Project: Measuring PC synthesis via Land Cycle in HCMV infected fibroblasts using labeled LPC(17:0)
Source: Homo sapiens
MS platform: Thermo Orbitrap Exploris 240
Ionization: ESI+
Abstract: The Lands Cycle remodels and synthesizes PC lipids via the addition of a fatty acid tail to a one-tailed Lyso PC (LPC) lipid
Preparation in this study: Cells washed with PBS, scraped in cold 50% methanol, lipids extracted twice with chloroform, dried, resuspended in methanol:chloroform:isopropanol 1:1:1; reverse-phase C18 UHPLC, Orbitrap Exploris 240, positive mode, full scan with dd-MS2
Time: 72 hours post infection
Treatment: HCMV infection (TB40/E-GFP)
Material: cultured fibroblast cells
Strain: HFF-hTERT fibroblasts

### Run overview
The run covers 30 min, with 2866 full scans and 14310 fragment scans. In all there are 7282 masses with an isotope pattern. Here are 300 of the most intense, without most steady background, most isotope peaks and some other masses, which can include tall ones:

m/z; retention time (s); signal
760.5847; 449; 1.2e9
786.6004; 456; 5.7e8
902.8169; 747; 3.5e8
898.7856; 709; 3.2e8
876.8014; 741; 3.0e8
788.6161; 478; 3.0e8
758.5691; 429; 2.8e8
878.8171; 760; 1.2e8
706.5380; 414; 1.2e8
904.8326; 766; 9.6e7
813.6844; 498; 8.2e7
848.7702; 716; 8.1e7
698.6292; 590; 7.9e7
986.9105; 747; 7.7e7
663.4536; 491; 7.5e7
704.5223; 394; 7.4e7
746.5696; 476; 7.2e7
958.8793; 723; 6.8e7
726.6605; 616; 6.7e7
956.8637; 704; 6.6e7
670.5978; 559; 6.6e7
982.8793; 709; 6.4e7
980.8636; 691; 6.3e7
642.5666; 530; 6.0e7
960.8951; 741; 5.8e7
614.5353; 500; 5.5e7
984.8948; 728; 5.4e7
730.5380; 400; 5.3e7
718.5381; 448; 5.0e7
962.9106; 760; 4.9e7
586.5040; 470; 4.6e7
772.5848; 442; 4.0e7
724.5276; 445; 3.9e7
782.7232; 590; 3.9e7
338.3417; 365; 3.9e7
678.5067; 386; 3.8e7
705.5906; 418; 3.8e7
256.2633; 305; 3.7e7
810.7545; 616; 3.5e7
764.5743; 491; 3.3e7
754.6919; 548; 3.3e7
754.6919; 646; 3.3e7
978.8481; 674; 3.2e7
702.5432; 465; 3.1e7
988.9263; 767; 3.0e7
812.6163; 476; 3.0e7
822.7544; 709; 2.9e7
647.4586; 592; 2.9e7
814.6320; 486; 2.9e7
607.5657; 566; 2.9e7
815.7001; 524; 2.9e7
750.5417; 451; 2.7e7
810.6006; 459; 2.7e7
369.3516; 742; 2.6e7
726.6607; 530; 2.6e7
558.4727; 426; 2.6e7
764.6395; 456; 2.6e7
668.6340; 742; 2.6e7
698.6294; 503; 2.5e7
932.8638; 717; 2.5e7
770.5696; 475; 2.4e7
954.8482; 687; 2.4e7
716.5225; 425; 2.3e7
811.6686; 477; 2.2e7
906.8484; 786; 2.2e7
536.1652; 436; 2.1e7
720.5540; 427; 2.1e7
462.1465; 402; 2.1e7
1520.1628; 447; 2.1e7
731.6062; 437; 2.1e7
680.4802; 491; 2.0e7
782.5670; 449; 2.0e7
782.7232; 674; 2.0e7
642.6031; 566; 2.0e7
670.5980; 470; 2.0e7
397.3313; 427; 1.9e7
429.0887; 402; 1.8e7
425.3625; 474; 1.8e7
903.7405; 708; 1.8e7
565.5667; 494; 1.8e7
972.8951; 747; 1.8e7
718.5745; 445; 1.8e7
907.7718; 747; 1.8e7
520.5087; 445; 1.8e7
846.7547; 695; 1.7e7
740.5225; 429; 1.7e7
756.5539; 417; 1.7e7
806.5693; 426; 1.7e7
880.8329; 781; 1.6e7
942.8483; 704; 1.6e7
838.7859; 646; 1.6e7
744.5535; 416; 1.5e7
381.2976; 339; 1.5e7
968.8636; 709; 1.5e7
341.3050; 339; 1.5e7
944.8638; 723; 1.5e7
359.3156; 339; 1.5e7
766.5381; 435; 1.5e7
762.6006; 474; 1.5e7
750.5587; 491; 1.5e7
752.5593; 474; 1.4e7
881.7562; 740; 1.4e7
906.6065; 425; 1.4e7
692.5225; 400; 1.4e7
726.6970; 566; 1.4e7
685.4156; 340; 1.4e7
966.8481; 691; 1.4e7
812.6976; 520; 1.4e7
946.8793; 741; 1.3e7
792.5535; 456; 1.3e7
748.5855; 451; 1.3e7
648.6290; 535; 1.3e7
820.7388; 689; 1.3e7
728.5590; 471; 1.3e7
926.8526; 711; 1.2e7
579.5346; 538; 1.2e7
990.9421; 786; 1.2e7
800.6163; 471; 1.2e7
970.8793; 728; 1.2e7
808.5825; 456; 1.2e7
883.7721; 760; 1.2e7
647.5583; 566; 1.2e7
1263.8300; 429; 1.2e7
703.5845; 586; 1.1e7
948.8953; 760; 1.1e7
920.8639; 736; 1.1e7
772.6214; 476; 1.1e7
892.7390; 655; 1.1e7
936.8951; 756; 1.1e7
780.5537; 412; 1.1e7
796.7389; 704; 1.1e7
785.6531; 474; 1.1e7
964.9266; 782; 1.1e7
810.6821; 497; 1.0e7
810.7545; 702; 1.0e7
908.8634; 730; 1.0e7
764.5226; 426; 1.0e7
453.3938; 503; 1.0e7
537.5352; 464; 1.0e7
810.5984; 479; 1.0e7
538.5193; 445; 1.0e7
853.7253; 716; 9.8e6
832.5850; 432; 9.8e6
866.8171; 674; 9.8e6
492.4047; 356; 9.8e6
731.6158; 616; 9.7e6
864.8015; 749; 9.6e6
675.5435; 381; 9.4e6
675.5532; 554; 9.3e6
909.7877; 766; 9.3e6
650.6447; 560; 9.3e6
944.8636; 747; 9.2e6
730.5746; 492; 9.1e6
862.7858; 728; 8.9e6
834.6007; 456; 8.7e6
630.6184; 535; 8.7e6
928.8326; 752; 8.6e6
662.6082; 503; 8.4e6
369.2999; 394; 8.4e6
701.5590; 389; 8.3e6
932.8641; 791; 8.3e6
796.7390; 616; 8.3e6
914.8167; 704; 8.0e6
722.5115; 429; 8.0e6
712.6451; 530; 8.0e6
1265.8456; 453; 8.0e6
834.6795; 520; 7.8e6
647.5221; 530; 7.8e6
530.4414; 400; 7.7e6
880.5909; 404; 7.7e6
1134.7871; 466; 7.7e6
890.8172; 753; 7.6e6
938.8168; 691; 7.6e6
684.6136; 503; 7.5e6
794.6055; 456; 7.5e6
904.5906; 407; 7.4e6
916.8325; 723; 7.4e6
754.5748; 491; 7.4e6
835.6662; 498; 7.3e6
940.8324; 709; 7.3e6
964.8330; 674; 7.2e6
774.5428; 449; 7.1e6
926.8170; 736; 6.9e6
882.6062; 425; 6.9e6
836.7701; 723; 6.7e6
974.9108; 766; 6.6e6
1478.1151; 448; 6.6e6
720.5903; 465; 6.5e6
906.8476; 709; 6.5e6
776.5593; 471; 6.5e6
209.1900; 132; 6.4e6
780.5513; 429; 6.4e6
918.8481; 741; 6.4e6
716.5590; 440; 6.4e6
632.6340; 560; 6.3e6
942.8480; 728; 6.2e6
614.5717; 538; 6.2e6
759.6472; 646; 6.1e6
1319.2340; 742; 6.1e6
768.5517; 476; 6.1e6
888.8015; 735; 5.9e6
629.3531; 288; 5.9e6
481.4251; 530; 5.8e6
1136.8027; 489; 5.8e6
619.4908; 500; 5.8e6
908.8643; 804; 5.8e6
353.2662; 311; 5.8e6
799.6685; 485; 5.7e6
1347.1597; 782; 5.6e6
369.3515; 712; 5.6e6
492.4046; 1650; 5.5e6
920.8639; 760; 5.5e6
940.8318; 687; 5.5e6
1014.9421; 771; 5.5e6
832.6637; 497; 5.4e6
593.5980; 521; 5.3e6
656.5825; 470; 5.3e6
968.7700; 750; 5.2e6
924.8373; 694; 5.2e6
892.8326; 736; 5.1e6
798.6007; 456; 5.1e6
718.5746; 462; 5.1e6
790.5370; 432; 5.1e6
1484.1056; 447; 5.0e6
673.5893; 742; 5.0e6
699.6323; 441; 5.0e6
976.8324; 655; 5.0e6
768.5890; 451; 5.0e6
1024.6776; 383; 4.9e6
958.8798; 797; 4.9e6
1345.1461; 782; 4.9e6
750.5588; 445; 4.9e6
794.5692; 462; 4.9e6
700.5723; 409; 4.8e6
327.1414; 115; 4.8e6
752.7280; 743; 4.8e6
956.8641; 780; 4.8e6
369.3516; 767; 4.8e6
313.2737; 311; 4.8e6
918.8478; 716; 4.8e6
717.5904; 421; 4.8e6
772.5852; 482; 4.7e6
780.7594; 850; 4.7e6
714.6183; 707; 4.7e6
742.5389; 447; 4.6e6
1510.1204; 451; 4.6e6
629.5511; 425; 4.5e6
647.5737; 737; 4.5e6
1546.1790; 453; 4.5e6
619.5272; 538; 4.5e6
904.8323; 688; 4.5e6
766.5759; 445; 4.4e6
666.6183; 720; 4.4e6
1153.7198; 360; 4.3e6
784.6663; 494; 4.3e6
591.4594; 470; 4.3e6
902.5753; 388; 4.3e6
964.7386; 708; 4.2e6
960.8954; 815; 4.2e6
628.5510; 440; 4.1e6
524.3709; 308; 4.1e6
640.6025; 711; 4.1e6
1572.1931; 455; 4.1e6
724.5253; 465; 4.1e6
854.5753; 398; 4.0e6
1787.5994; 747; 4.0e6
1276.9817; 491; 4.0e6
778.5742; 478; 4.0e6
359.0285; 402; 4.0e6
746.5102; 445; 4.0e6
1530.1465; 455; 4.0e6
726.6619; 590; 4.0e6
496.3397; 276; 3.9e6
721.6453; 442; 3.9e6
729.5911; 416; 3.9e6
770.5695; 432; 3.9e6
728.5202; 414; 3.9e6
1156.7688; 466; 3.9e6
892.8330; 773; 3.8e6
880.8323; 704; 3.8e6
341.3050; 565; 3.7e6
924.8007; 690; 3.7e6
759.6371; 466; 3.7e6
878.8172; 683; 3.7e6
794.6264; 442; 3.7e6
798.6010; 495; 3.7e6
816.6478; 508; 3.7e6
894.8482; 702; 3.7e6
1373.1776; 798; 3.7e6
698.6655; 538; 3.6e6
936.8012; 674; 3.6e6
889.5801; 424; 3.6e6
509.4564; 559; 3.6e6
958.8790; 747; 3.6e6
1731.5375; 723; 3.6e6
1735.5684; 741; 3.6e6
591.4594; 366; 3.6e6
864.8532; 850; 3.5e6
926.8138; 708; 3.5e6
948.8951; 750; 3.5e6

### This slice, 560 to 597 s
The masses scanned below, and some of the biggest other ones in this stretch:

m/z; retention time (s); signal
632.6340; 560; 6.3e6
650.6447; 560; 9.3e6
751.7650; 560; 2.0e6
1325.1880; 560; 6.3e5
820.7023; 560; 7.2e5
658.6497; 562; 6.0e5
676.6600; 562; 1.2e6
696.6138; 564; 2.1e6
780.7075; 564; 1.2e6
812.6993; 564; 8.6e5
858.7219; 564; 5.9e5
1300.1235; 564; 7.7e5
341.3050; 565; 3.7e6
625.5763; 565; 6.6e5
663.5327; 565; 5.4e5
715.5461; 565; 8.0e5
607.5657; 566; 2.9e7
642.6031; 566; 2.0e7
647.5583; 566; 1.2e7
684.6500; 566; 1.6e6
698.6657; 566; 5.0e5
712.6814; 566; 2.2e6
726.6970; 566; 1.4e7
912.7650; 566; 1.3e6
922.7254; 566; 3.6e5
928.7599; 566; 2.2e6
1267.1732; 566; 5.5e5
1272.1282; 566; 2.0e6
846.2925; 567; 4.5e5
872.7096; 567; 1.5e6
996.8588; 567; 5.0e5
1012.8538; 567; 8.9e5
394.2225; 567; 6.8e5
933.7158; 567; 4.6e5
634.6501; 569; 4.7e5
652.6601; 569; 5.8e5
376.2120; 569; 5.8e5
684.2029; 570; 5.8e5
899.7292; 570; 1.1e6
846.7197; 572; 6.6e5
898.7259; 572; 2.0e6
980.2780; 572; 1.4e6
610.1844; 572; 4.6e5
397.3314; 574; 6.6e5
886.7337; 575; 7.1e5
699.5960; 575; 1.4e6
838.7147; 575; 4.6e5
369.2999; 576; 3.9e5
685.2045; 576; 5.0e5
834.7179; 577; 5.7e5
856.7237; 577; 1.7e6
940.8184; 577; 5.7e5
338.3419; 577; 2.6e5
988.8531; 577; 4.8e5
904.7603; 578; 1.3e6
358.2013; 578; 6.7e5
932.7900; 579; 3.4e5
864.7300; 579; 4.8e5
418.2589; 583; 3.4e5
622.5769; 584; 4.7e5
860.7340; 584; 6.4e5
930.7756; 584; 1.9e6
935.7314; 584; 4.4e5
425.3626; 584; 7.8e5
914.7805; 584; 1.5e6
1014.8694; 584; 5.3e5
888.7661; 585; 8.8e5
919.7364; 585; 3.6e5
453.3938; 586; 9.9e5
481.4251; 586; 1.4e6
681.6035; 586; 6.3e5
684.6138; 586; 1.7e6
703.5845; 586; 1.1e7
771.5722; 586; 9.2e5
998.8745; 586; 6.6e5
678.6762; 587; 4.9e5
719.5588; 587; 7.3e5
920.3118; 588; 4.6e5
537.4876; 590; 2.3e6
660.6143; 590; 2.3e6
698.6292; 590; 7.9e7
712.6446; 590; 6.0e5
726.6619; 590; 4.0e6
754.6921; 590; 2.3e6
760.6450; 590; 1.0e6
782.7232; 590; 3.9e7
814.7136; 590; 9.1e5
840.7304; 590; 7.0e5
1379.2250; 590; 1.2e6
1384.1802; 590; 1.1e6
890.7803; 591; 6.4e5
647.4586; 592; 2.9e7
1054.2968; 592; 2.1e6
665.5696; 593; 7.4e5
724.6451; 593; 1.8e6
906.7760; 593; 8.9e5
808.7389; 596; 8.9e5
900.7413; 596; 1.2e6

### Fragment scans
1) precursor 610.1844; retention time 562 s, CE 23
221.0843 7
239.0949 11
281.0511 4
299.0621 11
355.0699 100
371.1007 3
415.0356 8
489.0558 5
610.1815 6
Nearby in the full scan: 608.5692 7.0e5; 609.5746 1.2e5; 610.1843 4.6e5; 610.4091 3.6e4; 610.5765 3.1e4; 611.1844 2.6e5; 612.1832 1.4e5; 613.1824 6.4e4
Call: Likely siloxane background ion.

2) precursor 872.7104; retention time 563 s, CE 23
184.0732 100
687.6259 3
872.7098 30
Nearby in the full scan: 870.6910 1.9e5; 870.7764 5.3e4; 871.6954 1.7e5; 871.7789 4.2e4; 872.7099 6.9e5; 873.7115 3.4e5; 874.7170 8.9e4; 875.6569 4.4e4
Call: [M+H]+ of PC 42:1, C50H98NO8P (rule-based lipid annotation). Only the total of carbons and double bonds is known.
Peaks:
  184.0732 C5H15NO4P+
  872.7098 C50H99NO8P+ precursor

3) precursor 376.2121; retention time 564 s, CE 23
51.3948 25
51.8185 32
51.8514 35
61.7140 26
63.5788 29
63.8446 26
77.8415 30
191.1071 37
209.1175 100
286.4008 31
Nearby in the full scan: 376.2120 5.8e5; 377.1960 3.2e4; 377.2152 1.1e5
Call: Tentative composition C21H30NO5+. This scan alone may not settle the call. Some main peaks are unassigned, so the spectrum may be mixed.

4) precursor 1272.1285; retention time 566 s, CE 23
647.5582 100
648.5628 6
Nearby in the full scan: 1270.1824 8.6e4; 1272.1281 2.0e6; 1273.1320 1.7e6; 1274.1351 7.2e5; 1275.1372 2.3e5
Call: Tentative composition C78H152NaO10+. Some main peaks are unassigned, so the spectrum may be mixed.

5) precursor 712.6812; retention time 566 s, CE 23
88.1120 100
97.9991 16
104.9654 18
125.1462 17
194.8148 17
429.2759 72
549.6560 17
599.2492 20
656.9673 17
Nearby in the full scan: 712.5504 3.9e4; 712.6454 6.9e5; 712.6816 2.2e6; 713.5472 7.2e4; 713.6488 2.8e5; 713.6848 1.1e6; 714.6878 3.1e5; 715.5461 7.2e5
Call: Tentative composition C44H90NO5+. Some main peaks are unassigned, so the spectrum may be mixed.

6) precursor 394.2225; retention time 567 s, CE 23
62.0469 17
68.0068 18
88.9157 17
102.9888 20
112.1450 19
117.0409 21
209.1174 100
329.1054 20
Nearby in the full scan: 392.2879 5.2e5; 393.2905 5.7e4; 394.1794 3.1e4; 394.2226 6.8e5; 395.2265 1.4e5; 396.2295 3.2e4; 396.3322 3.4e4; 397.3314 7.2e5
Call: Tentative composition C21H32NO6+.

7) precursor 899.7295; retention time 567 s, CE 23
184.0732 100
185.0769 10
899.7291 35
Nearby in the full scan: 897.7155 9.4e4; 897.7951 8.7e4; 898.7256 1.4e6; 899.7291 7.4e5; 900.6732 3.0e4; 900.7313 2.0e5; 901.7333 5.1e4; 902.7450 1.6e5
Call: A weak lead: PC 44:2, C52H100NO8P, [M+H]+. What was isolated is the M+1 isotope of that ion.

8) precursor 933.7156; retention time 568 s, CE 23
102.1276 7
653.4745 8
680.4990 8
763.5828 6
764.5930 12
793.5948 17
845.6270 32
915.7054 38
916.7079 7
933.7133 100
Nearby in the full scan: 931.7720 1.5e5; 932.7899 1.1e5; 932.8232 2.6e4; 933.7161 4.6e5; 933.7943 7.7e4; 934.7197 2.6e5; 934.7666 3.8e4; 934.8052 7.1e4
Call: Tentative composition C57H98NaO8+.
Peaks:
  653.4745 C39H66NaO6+
  763.5828 C47H80NaO6+ (C10H18O2 lost)
  793.5948 C48H82NaO7+ (C9H16O lost)
  845.6270 C52H86NaO7+ (C5H12O lost)
  915.7054 C57H96NaO7+ (H2O lost)
  933.7133 C57H98NaO8+ precursor

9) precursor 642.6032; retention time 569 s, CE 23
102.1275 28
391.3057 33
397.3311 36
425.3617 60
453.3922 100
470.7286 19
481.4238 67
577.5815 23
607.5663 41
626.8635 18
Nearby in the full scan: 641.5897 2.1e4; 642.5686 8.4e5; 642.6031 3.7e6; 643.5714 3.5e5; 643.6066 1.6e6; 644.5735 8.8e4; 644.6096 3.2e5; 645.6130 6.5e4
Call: Ion formula C39H80NO5+; adduct and structure open. This scan alone may not settle the call. Some main peaks are unassigned, so the spectrum may be mixed.

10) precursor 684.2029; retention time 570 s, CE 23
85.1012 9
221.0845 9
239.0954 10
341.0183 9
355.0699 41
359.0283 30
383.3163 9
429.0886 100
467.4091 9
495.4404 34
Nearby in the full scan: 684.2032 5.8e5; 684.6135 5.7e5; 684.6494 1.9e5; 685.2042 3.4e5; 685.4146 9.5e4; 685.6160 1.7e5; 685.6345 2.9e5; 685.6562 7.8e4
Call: Likely siloxane background ion. The spectrum may be mixed.

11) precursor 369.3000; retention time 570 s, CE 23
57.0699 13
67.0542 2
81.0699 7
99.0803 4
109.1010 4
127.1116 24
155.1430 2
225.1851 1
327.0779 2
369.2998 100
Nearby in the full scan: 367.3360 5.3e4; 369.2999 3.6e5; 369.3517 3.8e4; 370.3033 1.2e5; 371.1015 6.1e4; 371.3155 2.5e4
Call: Ion formula C22H41O4+; adduct and structure open. May be an in-source fragment.
Peaks:
  57.0699 C4H9+
  67.0542 C5H7+
  81.0699 C6H9+
  99.0803 C6H11O+
  109.1010 C8H13+
  127.1116 C8H15O+
  155.1430 C10H19O+
  225.1851 C14H25O2+ (C8H16O2 lost)
  369.2998 C22H41O4+ precursor

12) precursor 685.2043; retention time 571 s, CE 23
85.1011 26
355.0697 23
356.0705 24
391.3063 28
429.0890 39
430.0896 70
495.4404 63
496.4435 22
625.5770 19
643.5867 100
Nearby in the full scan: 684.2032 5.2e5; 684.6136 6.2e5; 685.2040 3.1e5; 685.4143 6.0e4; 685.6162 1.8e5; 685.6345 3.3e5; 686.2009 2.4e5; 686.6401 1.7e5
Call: Unassigned. The spectrum may be mixed.

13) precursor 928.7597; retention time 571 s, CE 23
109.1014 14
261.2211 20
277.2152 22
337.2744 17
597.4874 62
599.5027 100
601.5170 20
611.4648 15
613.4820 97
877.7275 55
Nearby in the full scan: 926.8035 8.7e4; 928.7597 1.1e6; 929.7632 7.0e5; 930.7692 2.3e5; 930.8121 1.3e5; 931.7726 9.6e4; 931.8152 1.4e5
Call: C57H102NO8+; most likely C57H98O8 as [M+NH4]+. No structure assigned.
Peaks:
  109.1014 C8H13+
  261.2211 C18H29O+
  277.2152 C18H29O2+
  337.2744 C21H37O3+
  597.4874 C39H65O4+
  599.5027 C39H67O4+
  601.5170 C39H69O4+
  613.4820 C39H65O5+

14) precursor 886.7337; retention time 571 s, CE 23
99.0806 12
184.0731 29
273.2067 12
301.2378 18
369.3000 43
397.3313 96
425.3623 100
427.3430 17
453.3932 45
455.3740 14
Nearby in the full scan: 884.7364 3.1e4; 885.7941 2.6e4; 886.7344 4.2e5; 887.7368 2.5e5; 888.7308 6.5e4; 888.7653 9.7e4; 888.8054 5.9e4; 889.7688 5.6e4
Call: Unassigned.

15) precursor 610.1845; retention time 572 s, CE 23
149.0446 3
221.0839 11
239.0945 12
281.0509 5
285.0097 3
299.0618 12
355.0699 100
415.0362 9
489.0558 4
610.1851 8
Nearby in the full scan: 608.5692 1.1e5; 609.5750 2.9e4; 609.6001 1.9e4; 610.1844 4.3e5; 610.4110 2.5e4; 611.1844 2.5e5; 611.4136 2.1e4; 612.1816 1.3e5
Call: Likely siloxane background ion.

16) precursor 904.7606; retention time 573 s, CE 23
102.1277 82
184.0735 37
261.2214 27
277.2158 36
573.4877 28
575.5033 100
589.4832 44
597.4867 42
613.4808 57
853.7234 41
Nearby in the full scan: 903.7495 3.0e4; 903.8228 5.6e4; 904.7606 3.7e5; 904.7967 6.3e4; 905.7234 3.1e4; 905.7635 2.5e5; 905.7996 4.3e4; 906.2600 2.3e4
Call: Unknown.

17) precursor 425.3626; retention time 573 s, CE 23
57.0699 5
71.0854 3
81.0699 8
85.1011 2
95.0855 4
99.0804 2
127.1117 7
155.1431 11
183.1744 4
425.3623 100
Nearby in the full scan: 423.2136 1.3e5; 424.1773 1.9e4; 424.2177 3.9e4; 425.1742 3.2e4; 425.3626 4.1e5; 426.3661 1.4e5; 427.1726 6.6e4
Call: Ion formula C26H49O4+; adduct and structure open. May be an in-source fragment.
Peaks:
  57.0699 C4H9+
  71.0854 C5H11+
  81.0699 C6H9+
  85.1011 C6H13+
  95.0855 C7H11+
  99.0804 C6H11O+
  127.1117 C8H15O+
  155.1431 C10H19O+
  183.1744 C12H23O+
  425.3623 C26H49O4+ precursor

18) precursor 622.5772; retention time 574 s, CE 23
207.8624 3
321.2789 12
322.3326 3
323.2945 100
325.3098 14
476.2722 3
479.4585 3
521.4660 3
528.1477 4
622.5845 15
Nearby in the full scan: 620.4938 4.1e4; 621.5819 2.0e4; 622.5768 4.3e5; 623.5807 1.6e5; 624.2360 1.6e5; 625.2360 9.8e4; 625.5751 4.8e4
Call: C39H76NO4+; most likely C39H72O4 as [M+NH4]+. No structure assigned. Class: Fatty Acyls.
Structure candidates for C39H72O4 [M+NH4]+, most likely first:
  2-[(Z)-octadec-9-enoyl]oxypropyl (Z)-octadec-9-enoate, CCCCCCCCC=CCCCCCCCC(=O)OCC(C)OC(=O)CCCCCCCC=CCCCCCCCC (12%)
  3-[(Z)-octadec-9-enoyl]oxypropyl (Z)-octadec-9-enoate, CCCCCCCCC=CCCCCCCCC(=O)OCCCOC(=O)CCCCCCCC=CCCCCCCCC (5%)
  other (83%)
Peaks:
  321.2789 C21H37O2+
  323.2945 C21H39O2+
  325.3098 C21H41O2+

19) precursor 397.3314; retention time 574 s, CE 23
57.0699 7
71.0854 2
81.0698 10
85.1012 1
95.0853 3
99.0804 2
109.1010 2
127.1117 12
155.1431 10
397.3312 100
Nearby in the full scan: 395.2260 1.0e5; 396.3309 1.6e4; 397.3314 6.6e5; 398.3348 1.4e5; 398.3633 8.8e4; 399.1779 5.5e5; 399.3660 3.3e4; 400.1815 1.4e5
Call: Ion formula C24H45O4+; adduct and structure open. Class: Fatty Acyls. May be an in-source fragment.
Peaks:
  57.0699 C4H9+
  71.0854 C5H11+
  81.0698 C6H9+
  85.1012 C6H13+
  95.0853 C7H11+
  99.0804 C6H11O+
  109.1010 C8H13+
  127.1117 C8H15O+
  155.1431 C10H19O+
  397.3312 C24H45O4+ precursor

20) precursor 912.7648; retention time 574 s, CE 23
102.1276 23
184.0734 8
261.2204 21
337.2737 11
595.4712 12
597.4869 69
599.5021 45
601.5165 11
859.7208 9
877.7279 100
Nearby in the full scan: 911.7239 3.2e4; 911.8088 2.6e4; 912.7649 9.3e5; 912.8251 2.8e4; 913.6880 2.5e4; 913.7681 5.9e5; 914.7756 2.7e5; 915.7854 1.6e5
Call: Ion formula C57H102NO7+; adduct and structure open. Class: Glycerolipids.
Peaks:
  261.2204 C18H29O+
  337.2737 C21H37O3+
  595.4712 C39H63O4+
  597.4869 C39H65O4+
  599.5021 C39H67O4+
  877.7279 C57H97O6+ (H2O + NH3 lost)

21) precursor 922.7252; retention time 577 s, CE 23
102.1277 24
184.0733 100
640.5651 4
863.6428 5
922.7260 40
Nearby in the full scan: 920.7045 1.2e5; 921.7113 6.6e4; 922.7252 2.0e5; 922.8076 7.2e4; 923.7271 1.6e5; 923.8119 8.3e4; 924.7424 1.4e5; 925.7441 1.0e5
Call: PC 46:4, C54H100NO8P, [M+H]+; phosphatidylcholine by its class-specific fragments. Only the total of carbons and double bonds is known.
Peaks:
  102.1277 C6H16N+
  184.0733 C5H15NO4P+
  640.5651 C42H74NO3+
  922.7260 C54H101NO8P+ precursor

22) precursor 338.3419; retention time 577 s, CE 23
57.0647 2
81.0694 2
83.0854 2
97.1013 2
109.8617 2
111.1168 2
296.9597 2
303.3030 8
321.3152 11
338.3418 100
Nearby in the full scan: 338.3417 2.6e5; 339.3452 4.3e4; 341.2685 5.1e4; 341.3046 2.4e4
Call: Ion formula C22H44NO+; adduct and structure open.
Peaks:
  81.0694 C6H9+
  83.0854 C6H11+
  97.1013 C7H13+
  111.1168 C8H15+
  321.3152 C22H41O+ (NH3 lost)
  338.3418 C22H44NO+ precursor

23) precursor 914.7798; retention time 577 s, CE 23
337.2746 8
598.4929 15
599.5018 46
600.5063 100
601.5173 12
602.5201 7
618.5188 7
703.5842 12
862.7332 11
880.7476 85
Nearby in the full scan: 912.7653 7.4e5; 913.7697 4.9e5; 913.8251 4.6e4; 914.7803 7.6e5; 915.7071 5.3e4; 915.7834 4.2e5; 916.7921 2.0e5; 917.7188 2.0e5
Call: Tentative composition C57H104NO7+.

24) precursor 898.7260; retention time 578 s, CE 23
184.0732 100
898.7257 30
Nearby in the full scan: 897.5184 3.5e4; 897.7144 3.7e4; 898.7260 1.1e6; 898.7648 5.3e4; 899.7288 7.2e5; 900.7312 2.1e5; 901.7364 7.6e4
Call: C52H101NO8P+; most likely C52H100NO8P as [M+H]+. No structure assigned. Class: Glycerophospholipids.
Peaks:
  184.0732 C5H15NO4P+
  898.7257 C52H101NO8P+ precursor

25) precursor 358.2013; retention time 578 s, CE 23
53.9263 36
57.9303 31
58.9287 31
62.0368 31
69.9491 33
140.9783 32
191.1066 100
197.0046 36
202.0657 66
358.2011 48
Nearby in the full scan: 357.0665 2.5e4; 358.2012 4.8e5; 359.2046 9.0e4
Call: Tentative composition C21H28NO4+.

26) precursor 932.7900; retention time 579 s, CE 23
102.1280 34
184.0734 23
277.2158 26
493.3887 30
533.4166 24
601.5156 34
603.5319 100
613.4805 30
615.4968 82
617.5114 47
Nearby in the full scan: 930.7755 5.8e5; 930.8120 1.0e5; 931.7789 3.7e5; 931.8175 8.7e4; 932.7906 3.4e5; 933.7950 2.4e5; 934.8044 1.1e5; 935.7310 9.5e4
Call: Tentative composition C57H106NO8+.

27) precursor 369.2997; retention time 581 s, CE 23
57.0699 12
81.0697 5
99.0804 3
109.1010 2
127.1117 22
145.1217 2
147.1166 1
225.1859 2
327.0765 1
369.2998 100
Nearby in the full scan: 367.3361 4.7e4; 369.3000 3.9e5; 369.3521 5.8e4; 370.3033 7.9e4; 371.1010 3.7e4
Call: Ion formula C22H41O4+; adduct and structure open. May be an in-source fragment.
Peaks:
  57.0699 C4H9+
  81.0697 C6H9+
  99.0804 C6H11O+
  109.1010 C8H13+
  127.1117 C8H15O+
  145.1217 C8H17O2+
  147.1166 C11H15+
  369.2998 C22H41O4+ precursor

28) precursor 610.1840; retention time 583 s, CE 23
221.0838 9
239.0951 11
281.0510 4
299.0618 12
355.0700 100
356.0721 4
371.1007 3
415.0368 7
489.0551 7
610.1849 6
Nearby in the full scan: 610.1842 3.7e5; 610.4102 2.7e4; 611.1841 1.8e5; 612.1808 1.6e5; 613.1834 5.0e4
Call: Likely siloxane background ion.

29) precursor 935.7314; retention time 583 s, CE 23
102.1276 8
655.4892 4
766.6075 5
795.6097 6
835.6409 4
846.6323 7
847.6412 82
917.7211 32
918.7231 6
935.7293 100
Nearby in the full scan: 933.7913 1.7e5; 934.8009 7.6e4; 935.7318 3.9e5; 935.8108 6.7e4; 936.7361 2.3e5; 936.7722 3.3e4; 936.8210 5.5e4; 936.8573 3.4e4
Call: Mass differences fit H2O to 917.7211.

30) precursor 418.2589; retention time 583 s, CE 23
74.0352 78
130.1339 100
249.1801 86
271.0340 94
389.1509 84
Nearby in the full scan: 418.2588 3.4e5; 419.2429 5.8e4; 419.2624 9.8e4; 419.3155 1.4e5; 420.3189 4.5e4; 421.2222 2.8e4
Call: Tentative composition C24H36NO5+. This scan alone may not settle the call. Some main peaks are unassigned, so the spectrum may be mixed.

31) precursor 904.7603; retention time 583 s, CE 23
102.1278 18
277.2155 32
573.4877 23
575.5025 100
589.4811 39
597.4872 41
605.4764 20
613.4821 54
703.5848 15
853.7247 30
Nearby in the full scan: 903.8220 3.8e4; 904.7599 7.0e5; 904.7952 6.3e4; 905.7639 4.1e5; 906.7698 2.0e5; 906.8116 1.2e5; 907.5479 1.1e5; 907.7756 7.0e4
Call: No annotation.

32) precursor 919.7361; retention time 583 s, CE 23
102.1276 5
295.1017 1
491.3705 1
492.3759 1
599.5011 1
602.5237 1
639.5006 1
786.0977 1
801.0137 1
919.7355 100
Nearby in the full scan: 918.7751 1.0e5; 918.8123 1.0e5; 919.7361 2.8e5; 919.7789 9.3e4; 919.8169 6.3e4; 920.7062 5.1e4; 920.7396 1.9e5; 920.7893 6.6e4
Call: Ion formula C57H100NaO7+; adduct and structure open. Another ion of the same compound would help confirm this.

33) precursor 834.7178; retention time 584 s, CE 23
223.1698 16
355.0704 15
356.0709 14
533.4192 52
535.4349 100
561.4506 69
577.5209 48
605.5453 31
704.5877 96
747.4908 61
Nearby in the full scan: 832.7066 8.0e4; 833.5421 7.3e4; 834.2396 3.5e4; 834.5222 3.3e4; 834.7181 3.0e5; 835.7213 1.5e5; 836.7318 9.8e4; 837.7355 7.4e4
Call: Tentative composition C51H96NO7+.
Peaks:
  223.1698 C14H23O2+
  533.4192 C33H57O5+
  535.4349 C33H59O5+
  561.4506 C35H61O5+

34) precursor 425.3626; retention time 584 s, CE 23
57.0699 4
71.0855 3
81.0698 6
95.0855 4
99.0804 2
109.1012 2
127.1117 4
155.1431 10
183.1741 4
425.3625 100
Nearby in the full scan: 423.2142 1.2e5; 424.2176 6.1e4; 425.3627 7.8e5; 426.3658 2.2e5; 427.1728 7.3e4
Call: Ion formula C26H49O4+; adduct and structure open. May be an in-source fragment.
Peaks:
  57.0699 C4H9+
  71.0855 C5H11+
  81.0698 C6H9+
  95.0855 C7H11+
  99.0804 C6H11O+
  109.1012 C8H13+
  127.1117 C8H15O+
  155.1431 C10H19O+
  183.1741 C12H23O+
  425.3625 C26H49O4+ precursor

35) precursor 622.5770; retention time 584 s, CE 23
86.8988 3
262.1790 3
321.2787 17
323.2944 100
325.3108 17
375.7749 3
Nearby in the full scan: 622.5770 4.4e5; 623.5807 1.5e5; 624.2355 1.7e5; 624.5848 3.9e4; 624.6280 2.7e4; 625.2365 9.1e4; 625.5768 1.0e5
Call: C39H76NO4+; most likely C39H72O4 as [M+NH4]+. No structure assigned.
Structure candidates for C39H72O4 [M+NH4]+, most likely first:
  2-[(Z)-octadec-9-enoyl]oxypropyl (Z)-octadec-9-enoate, CCCCCCCCC=CCCCCCCCC(=O)OCC(C)OC(=O)CCCCCCCC=CCCCCCCCC (12%)
  3-[(Z)-octadec-9-enoyl]oxypropyl (Z)-octadec-9-enoate, CCCCCCCCC=CCCCCCCCC(=O)OCCCOC(=O)CCCCCCCC=CCCCCCCCC (5%)
  other (83%)
Peaks:
  321.2787 C21H37O2+
  323.2944 C21H39O2+
  325.3108 C21H41O2+

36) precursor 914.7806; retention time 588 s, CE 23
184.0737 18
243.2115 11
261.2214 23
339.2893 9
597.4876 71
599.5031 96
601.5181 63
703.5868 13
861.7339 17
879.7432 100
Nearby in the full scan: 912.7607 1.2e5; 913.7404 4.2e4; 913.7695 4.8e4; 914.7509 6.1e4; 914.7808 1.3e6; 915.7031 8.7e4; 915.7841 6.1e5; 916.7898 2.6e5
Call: Ion formula C57H104NO7+; adduct and structure open. Class: Glycerolipids.
Peaks:
  243.2115 C18H27+
  261.2214 C18H29O+
  339.2893 C21H39O3+
  597.4876 C39H65O4+
  599.5031 C39H67O4+
  601.5181 C39H69O4+
  703.5868 C44H79O6+
  861.7339 C57H97O5+ (2 H2O + NH3 lost)
  879.7432 C57H99O6+ (H2O + NH3 lost)

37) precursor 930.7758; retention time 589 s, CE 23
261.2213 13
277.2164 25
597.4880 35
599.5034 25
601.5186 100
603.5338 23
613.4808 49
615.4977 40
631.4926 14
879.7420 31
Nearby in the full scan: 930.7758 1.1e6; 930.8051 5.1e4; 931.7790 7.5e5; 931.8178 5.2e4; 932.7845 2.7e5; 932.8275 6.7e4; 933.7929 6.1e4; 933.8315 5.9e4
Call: Tentative composition C57H104NO8+.
Peaks:
  261.2213 C18H29O+
  277.2164 C18H29O2+
  597.4880 C39H65O4+
  599.5034 C39H67O4+
  601.5186 C39H69O4+
  603.5338 C39H71O4+
  613.4808 C39H65O5+
  615.4977 C39H67O5+
  631.4926 C39H67O6+

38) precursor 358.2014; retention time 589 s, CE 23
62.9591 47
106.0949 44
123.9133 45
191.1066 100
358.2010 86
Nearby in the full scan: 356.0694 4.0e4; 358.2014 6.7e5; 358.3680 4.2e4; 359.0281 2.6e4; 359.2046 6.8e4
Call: Tentative composition C21H28NO4+.

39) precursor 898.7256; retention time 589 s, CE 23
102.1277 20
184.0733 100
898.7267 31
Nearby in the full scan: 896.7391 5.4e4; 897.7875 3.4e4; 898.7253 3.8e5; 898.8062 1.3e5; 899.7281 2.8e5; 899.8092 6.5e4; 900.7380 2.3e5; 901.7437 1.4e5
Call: [M+H]+ of PC 44:2, C52H100NO8P (rule-based lipid annotation).
Peaks:
  102.1277 C6H16N+
  184.0733 C5H15NO4P+
  898.7267 C52H101NO8P+ precursor

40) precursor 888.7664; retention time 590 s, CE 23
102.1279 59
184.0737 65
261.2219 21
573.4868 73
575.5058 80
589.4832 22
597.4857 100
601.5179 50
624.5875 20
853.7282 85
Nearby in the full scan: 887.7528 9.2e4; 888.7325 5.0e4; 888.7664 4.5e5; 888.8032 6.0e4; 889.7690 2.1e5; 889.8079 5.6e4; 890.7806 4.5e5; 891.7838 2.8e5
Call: Mass differences fit H2O + NH3 to 853.7282.

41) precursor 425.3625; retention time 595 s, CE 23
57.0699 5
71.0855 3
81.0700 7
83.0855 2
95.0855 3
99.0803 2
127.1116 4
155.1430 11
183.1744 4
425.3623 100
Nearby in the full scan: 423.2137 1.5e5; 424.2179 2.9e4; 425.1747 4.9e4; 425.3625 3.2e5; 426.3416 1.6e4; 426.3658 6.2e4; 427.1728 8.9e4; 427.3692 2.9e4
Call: Ion formula C26H49O4+; adduct and structure open. May be an in-source fragment.
Peaks:
  57.0699 C4H9+
  71.0855 C5H11+
  81.0700 C6H9+
  83.0855 C6H11+
  95.0855 C7H11+
  99.0803 C6H11O+
  127.1116 C8H15O+
  155.1430 C10H19O+
  183.1744 C12H23O+
  425.3623 C26H49O4+ precursor

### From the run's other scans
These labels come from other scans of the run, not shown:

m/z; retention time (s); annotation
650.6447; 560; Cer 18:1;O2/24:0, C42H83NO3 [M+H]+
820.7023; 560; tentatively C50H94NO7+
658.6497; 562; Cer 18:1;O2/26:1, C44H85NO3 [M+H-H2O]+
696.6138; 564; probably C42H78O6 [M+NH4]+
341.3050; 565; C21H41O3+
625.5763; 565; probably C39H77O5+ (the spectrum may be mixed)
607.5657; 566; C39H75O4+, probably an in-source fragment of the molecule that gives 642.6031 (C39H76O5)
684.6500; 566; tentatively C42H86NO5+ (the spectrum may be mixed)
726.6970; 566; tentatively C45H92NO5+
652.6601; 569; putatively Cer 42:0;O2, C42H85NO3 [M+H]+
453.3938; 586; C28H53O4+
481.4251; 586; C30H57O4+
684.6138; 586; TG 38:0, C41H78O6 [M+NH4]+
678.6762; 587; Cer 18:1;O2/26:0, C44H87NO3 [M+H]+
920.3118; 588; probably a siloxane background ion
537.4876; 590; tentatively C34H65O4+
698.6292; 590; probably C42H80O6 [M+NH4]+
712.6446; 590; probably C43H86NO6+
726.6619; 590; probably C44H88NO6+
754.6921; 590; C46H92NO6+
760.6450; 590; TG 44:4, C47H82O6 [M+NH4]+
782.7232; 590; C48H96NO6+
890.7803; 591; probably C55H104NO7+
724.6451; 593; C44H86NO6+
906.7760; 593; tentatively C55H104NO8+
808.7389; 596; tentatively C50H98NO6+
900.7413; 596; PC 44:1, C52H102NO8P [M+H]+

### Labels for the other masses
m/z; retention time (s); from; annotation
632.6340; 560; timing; probably [M+H-H2O]+ of the molecule that gives 650.6447 (Cer 18:1;O2/24:0)
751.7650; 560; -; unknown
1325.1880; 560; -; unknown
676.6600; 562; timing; probably [M+H]+ of the molecule that gives 658.6497 (Cer 18:1;O2/26:1)
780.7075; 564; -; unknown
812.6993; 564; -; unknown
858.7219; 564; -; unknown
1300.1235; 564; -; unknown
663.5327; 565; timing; probably [M+K]+ of the molecule that gives 642.6031 (C39H76O5)
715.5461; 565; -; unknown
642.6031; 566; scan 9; probably C39H80NO5+ (the spectrum may be mixed), which with 647.5583, 663.5327, 1272.1282, 1267.1732 and 607.5657 fits [M+NH4]+ of C39H76O5
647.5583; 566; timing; probably [M+Na]+ of the molecule that gives 642.6031 (C39H76O5)
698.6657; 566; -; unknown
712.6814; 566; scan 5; tentatively C44H90NO5+ (the spectrum may be mixed)
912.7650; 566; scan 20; C57H102NO7+
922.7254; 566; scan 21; PC 46:4, C54H100NO8P [M+H]+
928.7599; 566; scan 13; probably C57H98O8 [M+NH4]+
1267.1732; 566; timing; probably [2M+NH4]+ of the molecule that gives 642.6031 (C39H76O5)
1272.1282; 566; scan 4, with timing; probably [2M+Na]+ of the molecule that gives 642.6031 (C39H76O5)
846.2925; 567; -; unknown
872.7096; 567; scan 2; PC 42:1, C50H98NO8P [M+H]+
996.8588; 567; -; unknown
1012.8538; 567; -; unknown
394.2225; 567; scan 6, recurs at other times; tentatively C21H32NO6+ (perhaps background, or a peak's tail)
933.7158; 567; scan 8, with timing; probably [M+Na]+ of the molecule that gives 928.7599 (C57H98O8)
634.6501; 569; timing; probably [M+H-H2O]+ of the molecule that gives 652.6601 (putatively Cer 42:0;O2)
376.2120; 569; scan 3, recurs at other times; tentatively C21H30NO5+ (the spectrum may be mixed) (perhaps background, or a peak's tail)
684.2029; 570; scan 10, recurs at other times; probably a siloxane background ion (perhaps background, or a peak's tail)
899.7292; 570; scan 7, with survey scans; probably an isotope peak of 898.7259
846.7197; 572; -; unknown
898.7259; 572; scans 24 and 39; PC 44:2, C52H100NO8P [M+H]+
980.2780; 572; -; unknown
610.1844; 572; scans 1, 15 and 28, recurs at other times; probably a siloxane background ion (perhaps background, or a peak's tail)
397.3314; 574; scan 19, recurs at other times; C24H45O4+ (perhaps background, or a peak's tail)
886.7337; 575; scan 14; unknown
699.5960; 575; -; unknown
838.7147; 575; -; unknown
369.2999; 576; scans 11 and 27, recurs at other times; C22H41O4+ (perhaps background, or a peak's tail)
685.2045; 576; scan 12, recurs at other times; unknown (perhaps background, or a peak's tail)
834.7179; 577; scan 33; tentatively C51H96NO7+
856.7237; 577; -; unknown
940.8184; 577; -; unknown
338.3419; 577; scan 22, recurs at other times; C22H44NO+ (perhaps background, or a peak's tail)
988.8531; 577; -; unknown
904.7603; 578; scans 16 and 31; unknown
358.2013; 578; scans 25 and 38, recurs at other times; tentatively C21H28NO4+ (perhaps background, or a peak's tail)
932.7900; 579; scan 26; tentatively C57H106NO8+
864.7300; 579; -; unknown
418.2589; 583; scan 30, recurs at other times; tentatively C24H36NO5+ (the spectrum may be mixed) (perhaps background, or a peak's tail)
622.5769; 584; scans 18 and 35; probably C39H72O4 [M+NH4]+
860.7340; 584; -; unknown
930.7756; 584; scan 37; tentatively C57H104NO8+
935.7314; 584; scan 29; unknown
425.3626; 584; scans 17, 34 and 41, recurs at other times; C26H49O4+ (perhaps background, or a peak's tail)
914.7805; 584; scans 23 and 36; tentatively C57H104NO7+
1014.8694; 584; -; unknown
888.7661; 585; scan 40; unknown
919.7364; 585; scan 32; probably C57H100NaO7+
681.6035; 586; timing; probably [M+H]+ of the molecule that gives 698.6292 (C42H80O6)
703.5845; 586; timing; probably [M+Na]+ of the molecule that gives 698.6292 (C42H80O6)
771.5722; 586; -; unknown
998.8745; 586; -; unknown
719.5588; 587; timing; probably [M+K]+ of the molecule that gives 698.6292 (C42H80O6)
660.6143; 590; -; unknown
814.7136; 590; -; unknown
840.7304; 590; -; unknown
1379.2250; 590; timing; probably [2M+NH4]+ of the molecule that gives 698.6292 (C42H80O6)
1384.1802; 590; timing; probably [2M+Na]+ of the molecule that gives 698.6292 (C42H80O6)
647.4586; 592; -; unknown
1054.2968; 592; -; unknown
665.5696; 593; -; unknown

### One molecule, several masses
- At 560 s, 2 masses probably come from one molecule, Cer 18:1;O2/24:0 (C42H83NO3): 650.6447 [M+H]+ and 632.6340 [M+H-H2O]+.
- At 562 s, 2 masses probably come from one molecule, Cer 18:1;O2/26:1 (C44H85NO3): 658.6497 [M+H-H2O]+ and 676.6600 [M+H]+.
- At 566 s, 2 masses probably come from one molecule, C57H98O8: 928.7599 [M+NH4]+ and 933.7158 [M+Na]+.
- At 566 s, 6 masses probably come from one molecule, C39H76O5: 642.6031 [M+NH4]+, 647.5583 [M+Na]+, 663.5327 [M+K]+, 1272.1282 [2M+Na]+, 1267.1732 [2M+NH4]+ and 607.5657 fragment.
- At 569 s, 2 masses probably come from one molecule, putatively Cer 42:0;O2 (C42H85NO3): 652.6601 [M+H]+ and 634.6501 [M+H-H2O]+.
- At 590 s, 6 masses probably come from one molecule, C42H80O6: 698.6292 [M+NH4]+, 681.6035 [M+H]+, 703.5845 [M+Na]+, 719.5588 [M+K]+, 1384.1802 [2M+Na]+ and 1379.2250 [2M+NH4]+.